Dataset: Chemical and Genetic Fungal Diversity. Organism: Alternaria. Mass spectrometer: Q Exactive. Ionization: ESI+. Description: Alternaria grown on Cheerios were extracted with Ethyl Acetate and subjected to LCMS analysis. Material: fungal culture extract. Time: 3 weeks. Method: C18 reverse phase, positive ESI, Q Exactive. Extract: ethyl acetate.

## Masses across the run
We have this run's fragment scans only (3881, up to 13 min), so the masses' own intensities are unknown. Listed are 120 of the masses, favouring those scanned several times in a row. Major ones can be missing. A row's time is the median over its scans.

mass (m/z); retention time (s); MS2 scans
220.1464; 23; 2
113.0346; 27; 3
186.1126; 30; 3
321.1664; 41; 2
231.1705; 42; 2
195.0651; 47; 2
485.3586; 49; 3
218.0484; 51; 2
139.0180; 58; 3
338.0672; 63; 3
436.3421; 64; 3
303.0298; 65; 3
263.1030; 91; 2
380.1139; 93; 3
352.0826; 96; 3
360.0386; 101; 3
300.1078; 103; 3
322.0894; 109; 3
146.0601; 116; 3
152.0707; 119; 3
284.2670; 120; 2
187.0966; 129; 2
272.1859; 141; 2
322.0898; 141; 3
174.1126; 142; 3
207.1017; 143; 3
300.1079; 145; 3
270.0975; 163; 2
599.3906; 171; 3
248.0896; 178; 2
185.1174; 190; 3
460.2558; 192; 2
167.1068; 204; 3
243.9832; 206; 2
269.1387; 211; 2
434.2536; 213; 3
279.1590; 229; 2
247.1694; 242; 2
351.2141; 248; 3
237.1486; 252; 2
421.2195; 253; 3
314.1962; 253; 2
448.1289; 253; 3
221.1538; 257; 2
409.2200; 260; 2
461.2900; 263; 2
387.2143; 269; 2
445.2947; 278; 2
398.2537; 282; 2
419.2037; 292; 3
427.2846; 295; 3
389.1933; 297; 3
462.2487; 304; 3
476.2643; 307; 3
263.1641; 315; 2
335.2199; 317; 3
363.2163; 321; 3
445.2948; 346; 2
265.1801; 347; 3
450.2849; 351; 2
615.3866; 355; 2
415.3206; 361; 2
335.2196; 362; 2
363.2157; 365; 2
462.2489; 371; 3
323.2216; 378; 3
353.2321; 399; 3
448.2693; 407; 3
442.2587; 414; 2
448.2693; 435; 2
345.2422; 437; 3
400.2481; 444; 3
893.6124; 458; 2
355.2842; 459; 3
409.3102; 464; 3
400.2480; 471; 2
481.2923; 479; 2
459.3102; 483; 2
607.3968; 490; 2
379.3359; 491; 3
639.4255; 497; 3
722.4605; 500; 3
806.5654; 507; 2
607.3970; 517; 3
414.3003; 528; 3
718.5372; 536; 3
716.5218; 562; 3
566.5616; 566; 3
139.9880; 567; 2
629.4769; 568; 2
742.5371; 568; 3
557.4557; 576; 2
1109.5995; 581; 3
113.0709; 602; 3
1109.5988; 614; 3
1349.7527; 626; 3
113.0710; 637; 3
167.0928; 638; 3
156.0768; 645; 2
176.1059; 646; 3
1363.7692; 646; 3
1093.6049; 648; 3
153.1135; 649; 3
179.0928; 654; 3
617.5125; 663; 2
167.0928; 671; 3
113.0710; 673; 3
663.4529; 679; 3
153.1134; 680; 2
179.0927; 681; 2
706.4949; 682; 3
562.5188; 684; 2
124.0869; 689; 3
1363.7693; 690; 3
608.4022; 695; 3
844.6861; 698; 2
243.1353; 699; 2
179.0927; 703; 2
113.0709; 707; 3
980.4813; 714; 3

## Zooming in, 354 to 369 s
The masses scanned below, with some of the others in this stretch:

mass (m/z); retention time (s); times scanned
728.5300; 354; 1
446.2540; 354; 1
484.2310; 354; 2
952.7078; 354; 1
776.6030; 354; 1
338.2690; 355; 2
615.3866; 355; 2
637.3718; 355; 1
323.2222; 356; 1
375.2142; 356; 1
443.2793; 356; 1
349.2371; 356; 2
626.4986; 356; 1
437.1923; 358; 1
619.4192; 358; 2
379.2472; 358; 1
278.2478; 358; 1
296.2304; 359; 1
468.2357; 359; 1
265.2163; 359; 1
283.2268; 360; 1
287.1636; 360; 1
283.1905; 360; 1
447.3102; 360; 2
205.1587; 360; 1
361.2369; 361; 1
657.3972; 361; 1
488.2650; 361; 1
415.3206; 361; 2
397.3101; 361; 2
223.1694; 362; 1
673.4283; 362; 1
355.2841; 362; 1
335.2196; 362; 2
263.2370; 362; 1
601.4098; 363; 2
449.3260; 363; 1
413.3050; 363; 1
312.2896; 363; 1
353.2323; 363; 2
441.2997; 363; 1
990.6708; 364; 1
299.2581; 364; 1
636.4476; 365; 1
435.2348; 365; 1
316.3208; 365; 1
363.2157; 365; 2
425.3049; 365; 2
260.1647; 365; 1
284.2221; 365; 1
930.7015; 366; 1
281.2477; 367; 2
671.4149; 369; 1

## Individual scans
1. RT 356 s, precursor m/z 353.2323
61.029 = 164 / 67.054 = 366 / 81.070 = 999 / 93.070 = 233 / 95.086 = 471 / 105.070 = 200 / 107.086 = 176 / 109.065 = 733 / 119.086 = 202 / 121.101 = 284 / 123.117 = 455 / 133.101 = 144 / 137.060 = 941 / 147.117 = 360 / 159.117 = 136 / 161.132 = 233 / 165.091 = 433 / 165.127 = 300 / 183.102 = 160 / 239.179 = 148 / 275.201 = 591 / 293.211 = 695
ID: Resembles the [M+H-H2O]+ spectrum of FA 18:2;O3 (m/z 311.2217); the precursor differs by +C2H2O. Ion formula C20H33O5+. The link is tentative.
Assigned peaks:
67.054 C5H7+
81.070 C6H9+
93.070 C7H9+
95.086 C7H11+
105.070 C8H9+
107.086 C8H11+
109.065 C7H9O+
119.086 C9H11+
123.117 C9H15+
137.060 C8H9O2+
147.117 C11H15+
159.117 C12H15+
161.132 C12H17+
165.091 C10H13O2+
165.127 C11H17O+
239.179 C18H23+
275.201 C18H27O2+
293.211 C18H29O3+

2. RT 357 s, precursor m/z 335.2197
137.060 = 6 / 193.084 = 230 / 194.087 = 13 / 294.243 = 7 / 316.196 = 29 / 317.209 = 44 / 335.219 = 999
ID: Ion formula C18H32NaO4+; adduct and structure open. Estimated probability 0.94.
Assigned peaks:
193.084 C9H14NaO3+
317.209 C18H30NaO3+
335.219 C18H32NaO4+ precursor

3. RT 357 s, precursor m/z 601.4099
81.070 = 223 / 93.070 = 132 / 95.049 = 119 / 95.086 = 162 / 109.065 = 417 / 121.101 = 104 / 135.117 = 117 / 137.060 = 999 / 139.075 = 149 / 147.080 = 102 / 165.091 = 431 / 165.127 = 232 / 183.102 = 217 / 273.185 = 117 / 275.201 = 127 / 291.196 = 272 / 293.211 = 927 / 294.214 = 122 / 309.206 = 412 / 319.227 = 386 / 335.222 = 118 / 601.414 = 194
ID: Ion formula probably C36H57O7+. Estimated probability 0.56.
Assigned peaks:
81.070 C6H9+
93.070 C7H9+
95.049 C6H7O+
95.086 C7H11+
109.065 C7H9O+
135.117 C10H15+
137.060 C8H9O2+
139.075 C8H11O2+
147.080 C10H11O+
165.091 C10H13O2+
165.127 C11H17O+
183.102 C10H15O3+
273.185 C18H25O2+
275.201 C18H27O2+
291.196 C18H27O3+
293.211 C18H29O3+
309.206 C18H29O4+
319.227 C20H31O3+
335.222 C20H31O4+
601.414 C36H57O7+ precursor

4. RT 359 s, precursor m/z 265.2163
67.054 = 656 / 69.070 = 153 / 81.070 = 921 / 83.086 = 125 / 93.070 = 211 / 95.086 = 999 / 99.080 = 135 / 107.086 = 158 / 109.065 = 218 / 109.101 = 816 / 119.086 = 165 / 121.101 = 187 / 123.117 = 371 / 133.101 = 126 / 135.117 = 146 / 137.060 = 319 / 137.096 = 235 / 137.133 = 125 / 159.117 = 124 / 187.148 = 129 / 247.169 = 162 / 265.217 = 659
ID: Ion formula C17H29O2+; adduct and structure open. Estimated probability 1.00.
Assigned peaks:
67.054 C5H7+
69.070 C5H9+
81.070 C6H9+
83.086 C6H11+
93.070 C7H9+
95.086 C7H11+
99.080 C6H11O+
107.086 C8H11+
109.065 C7H9O+
109.101 C8H13+
119.086 C9H11+
123.117 C9H15+
135.117 C10H15+
137.060 C8H9O2+
137.096 C9H13O+
137.133 C10H17+
187.148 C14H19+
265.217 C17H29O2+ precursor

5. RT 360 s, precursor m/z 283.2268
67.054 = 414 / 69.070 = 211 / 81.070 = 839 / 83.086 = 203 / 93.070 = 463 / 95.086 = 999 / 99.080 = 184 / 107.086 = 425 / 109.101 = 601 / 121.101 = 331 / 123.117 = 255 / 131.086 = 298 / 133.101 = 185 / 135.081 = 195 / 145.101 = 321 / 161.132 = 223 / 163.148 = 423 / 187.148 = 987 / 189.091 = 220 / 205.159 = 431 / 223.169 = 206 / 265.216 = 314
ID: Ion formula C17H31O3+; adduct and structure open. Estimated probability 0.99.
Assigned peaks:
67.054 C5H7+
69.070 C5H9+
81.070 C6H9+
83.086 C6H11+
93.070 C7H9+
95.086 C7H11+
99.080 C6H11O+
107.086 C8H11+
109.101 C8H13+
123.117 C9H15+
131.086 C10H11+
135.081 C9H11O+
145.101 C11H13+
163.148 C12H19+
187.148 C14H19+
205.159 C14H21O+
223.169 C14H23O2+
265.216 C17H29O2+

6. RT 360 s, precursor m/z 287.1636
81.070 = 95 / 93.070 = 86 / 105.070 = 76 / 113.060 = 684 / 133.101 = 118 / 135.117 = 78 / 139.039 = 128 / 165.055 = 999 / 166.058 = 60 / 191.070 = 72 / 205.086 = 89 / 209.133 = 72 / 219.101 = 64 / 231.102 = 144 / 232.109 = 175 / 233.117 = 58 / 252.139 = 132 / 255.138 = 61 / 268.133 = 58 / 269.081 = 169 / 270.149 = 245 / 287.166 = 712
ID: Ion formula C18H23O3+; adduct and structure open. Estimated probability 0.99.
Assigned peaks:
81.070 C6H9+
93.070 C7H9+
105.070 C8H9+
113.060 C6H9O2+
135.117 C10H15+
139.039 C7H7O3+
165.055 C9H9O3+
191.070 C11H11O3+
205.086 C12H13O3+
209.133 C16H17+
219.101 C13H15O3+
231.102 C14H15O3+
232.109 C14H16O3+•
233.117 C14H17O3+
255.138 C17H19O2+
287.166 C18H23O3+ precursor

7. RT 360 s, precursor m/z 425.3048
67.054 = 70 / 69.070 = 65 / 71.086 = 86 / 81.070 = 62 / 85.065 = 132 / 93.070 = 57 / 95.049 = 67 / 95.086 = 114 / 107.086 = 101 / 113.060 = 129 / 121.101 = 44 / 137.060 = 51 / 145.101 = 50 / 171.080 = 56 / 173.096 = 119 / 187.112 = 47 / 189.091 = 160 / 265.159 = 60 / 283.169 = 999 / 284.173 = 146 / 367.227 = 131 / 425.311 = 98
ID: Ion formula C28H41O3+; adduct and structure open. Estimated probability 0.99. Likely class: Steroids and steroid derivatives.
Assigned peaks:
67.054 C5H7+
69.070 C5H9+
71.086 C5H11+
81.070 C6H9+
85.065 C5H9O+
93.070 C7H9+
95.049 C6H7O+
95.086 C7H11+
107.086 C8H11+
113.060 C6H9O2+
137.060 C8H9O2+
145.101 C11H13+
171.080 C12H11O+
173.096 C12H13O+
187.112 C13H15O+
189.091 C12H13O2+
265.159 C19H21O+
283.169 C19H23O2+
367.227 C24H31O3+

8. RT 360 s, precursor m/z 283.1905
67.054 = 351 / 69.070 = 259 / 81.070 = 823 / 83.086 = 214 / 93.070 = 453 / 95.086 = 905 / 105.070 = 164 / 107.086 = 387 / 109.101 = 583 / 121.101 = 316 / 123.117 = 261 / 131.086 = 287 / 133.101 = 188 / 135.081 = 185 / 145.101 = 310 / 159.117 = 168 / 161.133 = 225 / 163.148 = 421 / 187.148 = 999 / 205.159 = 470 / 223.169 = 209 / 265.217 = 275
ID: Ion formula C16H27O4+; adduct and structure open. Estimated probability 1.00.
Assigned peaks:
67.054 C5H7+
69.070 C5H9+
81.070 C6H9+
83.086 C6H11+
93.070 C7H9+
95.086 C7H11+
105.070 C8H9+
107.086 C8H11+
109.101 C8H13+
123.117 C9H15+
131.086 C10H11+
135.081 C9H11O+
145.101 C11H13+
161.133 C12H17+
163.148 C12H19+
187.148 C14H19+
205.159 C14H21O+
223.169 C14H23O2+

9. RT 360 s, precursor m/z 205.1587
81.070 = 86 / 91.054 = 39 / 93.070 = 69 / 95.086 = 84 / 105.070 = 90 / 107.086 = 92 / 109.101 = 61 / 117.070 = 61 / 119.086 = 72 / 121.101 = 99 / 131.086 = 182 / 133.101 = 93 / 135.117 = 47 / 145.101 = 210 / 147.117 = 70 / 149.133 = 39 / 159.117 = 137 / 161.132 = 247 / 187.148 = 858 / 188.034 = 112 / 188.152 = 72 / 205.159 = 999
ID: Ion formula C14H21O+; adduct and structure open. Estimated probability 1.00.
Assigned peaks:
81.070 C6H9+
91.054 C7H7+
93.070 C7H9+
95.086 C7H11+
105.070 C8H9+
107.086 C8H11+
109.101 C8H13+
117.070 C9H9+
119.086 C9H11+
131.086 C10H11+
135.117 C10H15+
145.101 C11H13+
147.117 C11H15+
149.133 C11H17+
159.117 C12H15+
161.132 C12H17+
187.148 C14H19+
205.159 C14H21O+ precursor

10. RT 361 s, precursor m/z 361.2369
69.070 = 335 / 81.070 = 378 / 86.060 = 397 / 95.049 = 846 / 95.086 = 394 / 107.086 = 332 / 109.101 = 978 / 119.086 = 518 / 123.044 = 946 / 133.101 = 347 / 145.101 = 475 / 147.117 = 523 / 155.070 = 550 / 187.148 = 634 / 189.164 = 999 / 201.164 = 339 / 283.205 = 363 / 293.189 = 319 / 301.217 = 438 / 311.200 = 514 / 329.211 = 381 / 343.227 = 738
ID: C22H33O4+; most likely C22H32O4 as [M+H]+. No structure assigned. Estimated probability 0.78. Likely class: Prenol lipids.
Assigned peaks:
69.070 C5H9+
81.070 C6H9+
95.049 C6H7O+
95.086 C7H11+
107.086 C8H11+
109.101 C8H13+
119.086 C9H11+
123.044 C7H7O2+
145.101 C11H13+
147.117 C11H15+
155.070 C8H11O3+
187.148 C14H19+
189.164 C14H21+
201.164 C15H21+
283.205 C20H27O+
293.189 C21H25O+
301.217 C20H29O2+
311.200 C21H27O2+
329.211 C21H29O3+
343.227 C22H31O3+

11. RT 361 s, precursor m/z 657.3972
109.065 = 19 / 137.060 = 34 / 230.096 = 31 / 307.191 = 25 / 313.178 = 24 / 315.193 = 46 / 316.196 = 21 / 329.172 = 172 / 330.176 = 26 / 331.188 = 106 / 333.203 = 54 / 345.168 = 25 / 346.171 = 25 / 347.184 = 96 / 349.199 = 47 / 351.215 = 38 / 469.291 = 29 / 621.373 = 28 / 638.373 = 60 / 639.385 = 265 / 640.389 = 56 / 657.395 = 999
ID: C36H58NaO9+; most likely C36H58O9 as [M+Na]+. No structure assigned. Estimated probability 0.94.
Assigned peaks:
109.065 C7H9O+
137.060 C8H9O2+
307.191 C18H27O4+
313.178 C18H26NaO3+
315.193 C18H28NaO3+
329.172 C18H26NaO4+
331.188 C18H28NaO4+
333.203 C18H30NaO4+
345.168 C18H26NaO5+
349.199 C18H30NaO5+
351.215 C18H32NaO5+
469.291 C27H42NaO5+
639.385 C36H56NaO8+
657.395 C36H58NaO9+ precursor

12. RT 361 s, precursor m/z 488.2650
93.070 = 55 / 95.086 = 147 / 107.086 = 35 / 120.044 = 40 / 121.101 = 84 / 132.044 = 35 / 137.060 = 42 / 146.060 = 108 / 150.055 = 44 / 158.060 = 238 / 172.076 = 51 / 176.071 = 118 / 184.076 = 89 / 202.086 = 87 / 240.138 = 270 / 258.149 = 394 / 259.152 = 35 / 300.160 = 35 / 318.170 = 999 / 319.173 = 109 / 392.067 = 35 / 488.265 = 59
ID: Ion formula probably C27H38NO7+. Estimated probability 0.59.
Assigned peaks:
93.070 C7H9+
95.086 C7H11+
137.060 C8H9O2+
146.060 C9H8NO+
150.055 C8H8NO2+
158.060 C10H8NO+
172.076 C11H10NO+
176.071 C10H10NO2+
184.076 C12H10NO+
202.086 C12H12NO2+
240.138 C16H18NO+
258.149 C16H20NO2+
318.170 C18H24NO4+
488.265 C27H38NO7+ precursor

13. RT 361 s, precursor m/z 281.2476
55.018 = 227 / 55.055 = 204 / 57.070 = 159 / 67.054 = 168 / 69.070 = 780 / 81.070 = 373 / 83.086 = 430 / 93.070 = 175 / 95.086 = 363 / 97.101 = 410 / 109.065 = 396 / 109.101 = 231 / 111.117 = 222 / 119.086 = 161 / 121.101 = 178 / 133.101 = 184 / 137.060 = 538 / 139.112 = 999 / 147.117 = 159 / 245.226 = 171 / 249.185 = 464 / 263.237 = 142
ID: Ion formula C18H33O2+; adduct and structure open. Estimated probability 1.00.
Assigned peaks:
55.018 C3H3O+
55.055 C4H7+
57.070 C4H9+
67.054 C5H7+
69.070 C5H9+
81.070 C6H9+
83.086 C6H11+
93.070 C7H9+
95.086 C7H11+
97.101 C7H13+
109.065 C7H9O+
109.101 C8H13+
111.117 C8H15+
119.086 C9H11+
139.112 C9H15O+
147.117 C11H15+
245.226 C18H29+
263.237 C18H31O+

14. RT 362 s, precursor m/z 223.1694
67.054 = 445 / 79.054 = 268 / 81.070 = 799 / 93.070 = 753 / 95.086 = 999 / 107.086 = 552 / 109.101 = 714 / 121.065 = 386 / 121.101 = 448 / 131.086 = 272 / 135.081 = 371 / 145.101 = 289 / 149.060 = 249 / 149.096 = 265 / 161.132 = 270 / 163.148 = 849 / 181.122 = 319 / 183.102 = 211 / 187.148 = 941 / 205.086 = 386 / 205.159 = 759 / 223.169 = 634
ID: Ion formula C14H23O2+; adduct and structure open. Estimated probability 1.00.
Assigned peaks:
67.054 C5H7+
79.054 C6H7+
81.070 C6H9+
93.070 C7H9+
95.086 C7H11+
107.086 C8H11+
109.101 C8H13+
121.065 C8H9O+
135.081 C9H11O+
145.101 C11H13+
149.096 C10H13O+
161.132 C12H17+
163.148 C12H19+
181.122 C11H17O2+
187.148 C14H19+
205.159 C14H21O+
223.169 C14H23O2+ precursor

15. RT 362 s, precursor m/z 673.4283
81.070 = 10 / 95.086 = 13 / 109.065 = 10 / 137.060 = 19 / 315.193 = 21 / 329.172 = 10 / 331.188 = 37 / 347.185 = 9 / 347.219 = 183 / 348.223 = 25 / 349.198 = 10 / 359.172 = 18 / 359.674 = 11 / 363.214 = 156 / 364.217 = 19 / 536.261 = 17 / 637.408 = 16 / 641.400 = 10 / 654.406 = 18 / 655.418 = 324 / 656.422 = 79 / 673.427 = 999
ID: Ion formula probably C37H62NaO9+. Estimated probability 0.83.
Assigned peaks:
137.060 C8H9O2+
315.193 C18H28NaO3+
331.188 C18H28NaO4+
347.219 C19H32NaO4+
363.214 C19H32NaO5+
655.418 C37H60NaO8+
673.427 C37H62NaO9+ precursor

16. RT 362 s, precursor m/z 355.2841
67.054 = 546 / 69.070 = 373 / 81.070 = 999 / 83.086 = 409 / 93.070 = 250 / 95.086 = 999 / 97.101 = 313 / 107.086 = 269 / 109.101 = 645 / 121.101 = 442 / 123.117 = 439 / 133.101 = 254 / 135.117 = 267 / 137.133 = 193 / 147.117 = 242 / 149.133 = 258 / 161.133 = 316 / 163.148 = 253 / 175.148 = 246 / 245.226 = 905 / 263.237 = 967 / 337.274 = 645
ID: Ion formula C21H39O4+; adduct and structure open. Estimated probability 1.00.
Assigned peaks:
67.054 C5H7+
69.070 C5H9+
81.070 C6H9+
83.086 C6H11+
93.070 C7H9+
95.086 C7H11+
97.101 C7H13+
107.086 C8H11+
109.101 C8H13+
123.117 C9H15+
135.117 C10H15+
137.133 C10H17+
147.117 C11H15+
149.133 C11H17+
161.133 C12H17+
163.148 C12H19+
175.148 C13H19+
245.226 C18H29+
263.237 C18H31O+
337.274 C21H37O3+

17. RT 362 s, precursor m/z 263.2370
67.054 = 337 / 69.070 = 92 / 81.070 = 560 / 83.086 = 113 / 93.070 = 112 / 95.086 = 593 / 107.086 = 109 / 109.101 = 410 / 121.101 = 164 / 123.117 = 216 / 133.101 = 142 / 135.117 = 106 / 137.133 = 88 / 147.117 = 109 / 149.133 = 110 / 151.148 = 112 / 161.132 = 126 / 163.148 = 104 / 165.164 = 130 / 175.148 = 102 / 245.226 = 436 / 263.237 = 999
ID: Ion formula C18H31O+; adduct and structure open. Estimated probability 1.00.
Assigned peaks:
67.054 C5H7+
69.070 C5H9+
81.070 C6H9+
83.086 C6H11+
93.070 C7H9+
95.086 C7H11+
107.086 C8H11+
109.101 C8H13+
123.117 C9H15+
135.117 C10H15+
137.133 C10H17+
147.117 C11H15+
149.133 C11H17+
151.148 C11H19+
161.132 C12H17+
163.148 C12H19+
165.164 C12H21+
175.148 C13H19+
245.226 C18H29+
263.237 C18H31O+ precursor

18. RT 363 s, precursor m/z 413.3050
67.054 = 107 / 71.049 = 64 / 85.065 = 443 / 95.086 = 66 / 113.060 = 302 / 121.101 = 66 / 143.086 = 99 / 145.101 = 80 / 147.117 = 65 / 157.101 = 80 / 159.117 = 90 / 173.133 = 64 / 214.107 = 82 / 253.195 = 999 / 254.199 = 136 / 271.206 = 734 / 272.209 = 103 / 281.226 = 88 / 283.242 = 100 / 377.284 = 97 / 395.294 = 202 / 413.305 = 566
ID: Ion formula C27H41O3+; adduct and structure open. Estimated probability 0.99. Likely class: Steroids and steroid derivatives.
Assigned peaks:
67.054 C5H7+
71.049 C4H7O+
85.065 C5H9O+
95.086 C7H11+
113.060 C6H9O2+
143.086 C11H11+
145.101 C11H13+
147.117 C11H15+
157.101 C12H13+
159.117 C12H15+
173.133 C13H17+
253.195 C19H25+
271.206 C19H27O+
281.226 C21H29+
283.242 C21H31+
377.284 C27H37O+
395.294 C27H39O2+
413.305 C27H41O3+ precursor

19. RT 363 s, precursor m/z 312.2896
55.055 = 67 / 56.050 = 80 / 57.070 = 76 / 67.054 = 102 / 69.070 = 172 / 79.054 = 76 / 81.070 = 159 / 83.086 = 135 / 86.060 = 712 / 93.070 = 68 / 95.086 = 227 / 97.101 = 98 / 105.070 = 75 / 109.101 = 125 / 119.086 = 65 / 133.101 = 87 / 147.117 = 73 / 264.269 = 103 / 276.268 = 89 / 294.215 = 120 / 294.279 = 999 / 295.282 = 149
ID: Ion formula C19H38NO2+; adduct and structure open. Estimated probability 1.00.
Assigned peaks:
55.055 C4H7+
56.050 C3H6N+
57.070 C4H9+
67.054 C5H7+
69.070 C5H9+
79.054 C6H7+
81.070 C6H9+
83.086 C6H11+
86.060 C4H8NO+
93.070 C7H9+
95.086 C7H11+
97.101 C7H13+
105.070 C8H9+
109.101 C8H13+
119.086 C9H11+
147.117 C11H15+
264.269 C18H34N+
276.268 C19H34N+
294.279 C19H36NO+

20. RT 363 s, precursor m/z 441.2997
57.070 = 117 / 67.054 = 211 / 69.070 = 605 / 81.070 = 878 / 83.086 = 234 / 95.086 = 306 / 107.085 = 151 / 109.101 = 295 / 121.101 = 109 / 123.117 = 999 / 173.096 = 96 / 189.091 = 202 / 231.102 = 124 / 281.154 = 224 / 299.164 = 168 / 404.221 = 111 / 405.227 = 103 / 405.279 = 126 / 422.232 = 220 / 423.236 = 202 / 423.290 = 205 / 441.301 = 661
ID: Ion formula C28H41O4+; adduct and structure open. Estimated probability 0.93.
Assigned peaks:
57.070 C4H9+
67.054 C5H7+
69.070 C5H9+
81.070 C6H9+
83.086 C6H11+
95.086 C7H11+
107.085 C8H11+
109.101 C8H13+
123.117 C9H15+
173.096 C12H13O+
189.091 C12H13O2+
231.102 C14H15O3+
281.154 C19H21O2+
299.164 C19H23O3+
405.279 C28H37O2+
423.290 C28H39O3+
441.301 C28H41O4+ precursor

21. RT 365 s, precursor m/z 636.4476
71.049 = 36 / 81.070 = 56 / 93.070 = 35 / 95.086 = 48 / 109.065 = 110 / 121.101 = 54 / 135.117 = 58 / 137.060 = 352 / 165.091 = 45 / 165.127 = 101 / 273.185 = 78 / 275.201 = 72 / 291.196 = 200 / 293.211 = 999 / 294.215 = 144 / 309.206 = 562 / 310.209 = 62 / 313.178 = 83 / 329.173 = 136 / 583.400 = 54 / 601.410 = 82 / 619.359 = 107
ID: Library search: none. No formula scored well. By mass alone: 165.127 C11H17O+, 137.060 C8H9O2+, 135.117 C10H15+, 109.065 C7H9O+, 81.070 C6H9+.

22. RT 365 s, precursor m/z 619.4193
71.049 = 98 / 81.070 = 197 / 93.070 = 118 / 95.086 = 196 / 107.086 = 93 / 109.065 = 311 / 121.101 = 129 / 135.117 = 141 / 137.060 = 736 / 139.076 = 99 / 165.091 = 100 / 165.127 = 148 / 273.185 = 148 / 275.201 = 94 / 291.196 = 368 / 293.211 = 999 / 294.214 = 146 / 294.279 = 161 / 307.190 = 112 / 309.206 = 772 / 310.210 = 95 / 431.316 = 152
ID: Ion formula probably C36H59O8+. Estimated probability 0.63.
Assigned peaks:
71.049 C4H7O+
81.070 C6H9+
93.070 C7H9+
95.086 C7H11+
107.086 C8H11+
109.065 C7H9O+
135.117 C10H15+
137.060 C8H9O2+
139.076 C8H11O2+
165.091 C10H13O2+
165.127 C11H17O+
273.185 C18H25O2+
275.201 C18H27O2+
291.196 C18H27O3+
293.211 C18H29O3+
307.190 C18H27O4+
309.206 C18H29O4+
431.316 C27H43O4+

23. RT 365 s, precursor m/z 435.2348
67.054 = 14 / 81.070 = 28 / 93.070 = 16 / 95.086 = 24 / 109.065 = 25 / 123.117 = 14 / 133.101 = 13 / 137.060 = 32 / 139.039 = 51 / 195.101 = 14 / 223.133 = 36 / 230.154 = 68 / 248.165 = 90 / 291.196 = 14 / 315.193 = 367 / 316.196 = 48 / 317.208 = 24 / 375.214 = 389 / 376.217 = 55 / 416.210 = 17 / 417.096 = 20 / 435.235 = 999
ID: Ion formula probably C22H36NaO7+. Estimated probability 0.83.
Assigned peaks:
81.070 C6H9+
93.070 C7H9+
95.086 C7H11+
109.065 C7H9O+
137.060 C8H9O2+
139.039 C7H7O3+
223.133 C13H19O3+
315.193 C18H28NaO3+
317.208 C18H30NaO3+
375.214 C20H32NaO5+
435.235 C22H36NaO7+ precursor

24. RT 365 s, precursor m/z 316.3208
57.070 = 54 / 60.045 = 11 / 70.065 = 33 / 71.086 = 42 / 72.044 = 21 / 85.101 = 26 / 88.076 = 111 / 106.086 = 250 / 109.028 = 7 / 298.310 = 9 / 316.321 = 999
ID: Ion formula C19H42NO2+; adduct and structure open. Estimated probability 1.00.
Assigned peaks:
57.070 C4H9+
71.086 C5H11+
85.101 C6H13+
316.321 C19H42NO2+ precursor

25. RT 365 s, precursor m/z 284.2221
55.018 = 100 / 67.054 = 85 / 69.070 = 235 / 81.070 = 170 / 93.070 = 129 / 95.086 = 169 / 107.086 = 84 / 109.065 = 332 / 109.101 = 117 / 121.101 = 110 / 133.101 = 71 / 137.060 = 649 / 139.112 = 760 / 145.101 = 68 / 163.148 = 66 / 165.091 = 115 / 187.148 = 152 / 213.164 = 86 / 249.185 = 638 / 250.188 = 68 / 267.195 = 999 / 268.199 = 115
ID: Ion formula C16H30NO3+; adduct and structure open. Estimated probability 0.99.
Assigned peaks:
55.018 C3H3O+
67.054 C5H7+
69.070 C5H9+
81.070 C6H9+
93.070 C7H9+
95.086 C7H11+
107.086 C8H11+
109.065 C7H9O+
109.101 C8H13+
137.060 C8H9O2+
139.112 C9H15O+
145.101 C11H13+
163.148 C12H19+
187.148 C14H19+
213.164 C16H21+
249.185 C16H25O2+
267.195 C16H27O3+

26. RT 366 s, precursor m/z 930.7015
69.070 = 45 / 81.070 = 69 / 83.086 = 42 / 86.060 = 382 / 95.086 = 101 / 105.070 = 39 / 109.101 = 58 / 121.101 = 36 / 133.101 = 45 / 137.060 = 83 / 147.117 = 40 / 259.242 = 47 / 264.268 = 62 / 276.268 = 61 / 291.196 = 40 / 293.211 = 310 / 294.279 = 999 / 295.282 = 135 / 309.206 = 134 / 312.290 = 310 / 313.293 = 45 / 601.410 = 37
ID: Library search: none. No formula scored well. By mass alone: 109.101 C8H13+, 95.086 C7H11+, 86.060 C4H8NO+, 81.070 C6H9+.

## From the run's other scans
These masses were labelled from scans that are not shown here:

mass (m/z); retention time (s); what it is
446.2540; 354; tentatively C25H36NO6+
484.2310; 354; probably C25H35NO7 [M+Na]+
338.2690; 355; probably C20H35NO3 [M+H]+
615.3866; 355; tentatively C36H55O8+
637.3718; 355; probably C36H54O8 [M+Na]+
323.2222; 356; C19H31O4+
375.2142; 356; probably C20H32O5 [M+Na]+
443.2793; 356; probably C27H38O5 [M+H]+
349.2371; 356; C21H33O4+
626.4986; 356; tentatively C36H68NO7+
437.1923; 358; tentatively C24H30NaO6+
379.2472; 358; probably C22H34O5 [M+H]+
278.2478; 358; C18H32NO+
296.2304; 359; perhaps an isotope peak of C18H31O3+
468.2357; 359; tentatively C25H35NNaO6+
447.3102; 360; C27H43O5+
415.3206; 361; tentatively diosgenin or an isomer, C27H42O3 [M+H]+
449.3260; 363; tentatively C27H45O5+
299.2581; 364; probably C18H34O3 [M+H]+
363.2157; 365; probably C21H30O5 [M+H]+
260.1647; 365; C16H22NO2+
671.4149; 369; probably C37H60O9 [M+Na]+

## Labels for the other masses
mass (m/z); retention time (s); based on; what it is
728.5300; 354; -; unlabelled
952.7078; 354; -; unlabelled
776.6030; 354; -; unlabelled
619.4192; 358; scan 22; tentatively C36H59O8+
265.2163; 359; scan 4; C17H29O2+
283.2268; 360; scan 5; C17H31O3+
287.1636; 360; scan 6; C18H23O3+
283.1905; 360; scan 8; C16H27O4+
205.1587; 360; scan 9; C14H21O+
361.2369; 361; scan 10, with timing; probably [M+H-H2O]+ of the molecule that gives 379.2472 (C22H34O5)
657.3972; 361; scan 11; probably C36H58O9 [M+Na]+
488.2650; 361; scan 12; tentatively C27H38NO7+
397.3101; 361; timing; probably [M+H-H2O]+ of the molecule that gives 415.3206 (tentatively diosgenin or an isomer)
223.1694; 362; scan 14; C14H23O2+
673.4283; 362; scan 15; tentatively C37H62NaO9+
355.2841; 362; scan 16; C21H39O4+
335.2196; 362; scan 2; C18H32NaO4+
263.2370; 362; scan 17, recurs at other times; C18H31O+ (perhaps background, or a peak's tail)
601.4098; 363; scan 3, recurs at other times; tentatively C36H57O7+ (perhaps background, or a peak's tail)
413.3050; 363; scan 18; C27H41O3+
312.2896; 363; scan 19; C19H38NO2+
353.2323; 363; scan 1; C20H33O5+
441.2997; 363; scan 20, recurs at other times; C28H41O4+ (perhaps background, or a peak's tail)
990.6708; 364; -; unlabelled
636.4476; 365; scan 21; unlabelled
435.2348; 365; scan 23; tentatively C22H36NaO7+
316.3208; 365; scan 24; C19H42NO2+
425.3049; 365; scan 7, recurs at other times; C28H41O3+ (perhaps background, or a peak's tail)
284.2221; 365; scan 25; C16H30NO3+
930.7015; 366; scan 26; unlabelled
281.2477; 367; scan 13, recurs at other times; C18H33O2+ (perhaps background, or a peak's tail)

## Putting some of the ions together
- At 358 s, 2 masses probably come from one molecule, C22H34O5: 379.2472 [M+H]+ and 361.2369 [M+H-H2O]+.
- At 361 s, 2 masses probably come from one molecule, tentatively diosgenin or an isomer (C27H42O3): 415.3206 [M+H]+ and 397.3101 [M+H-H2O]+.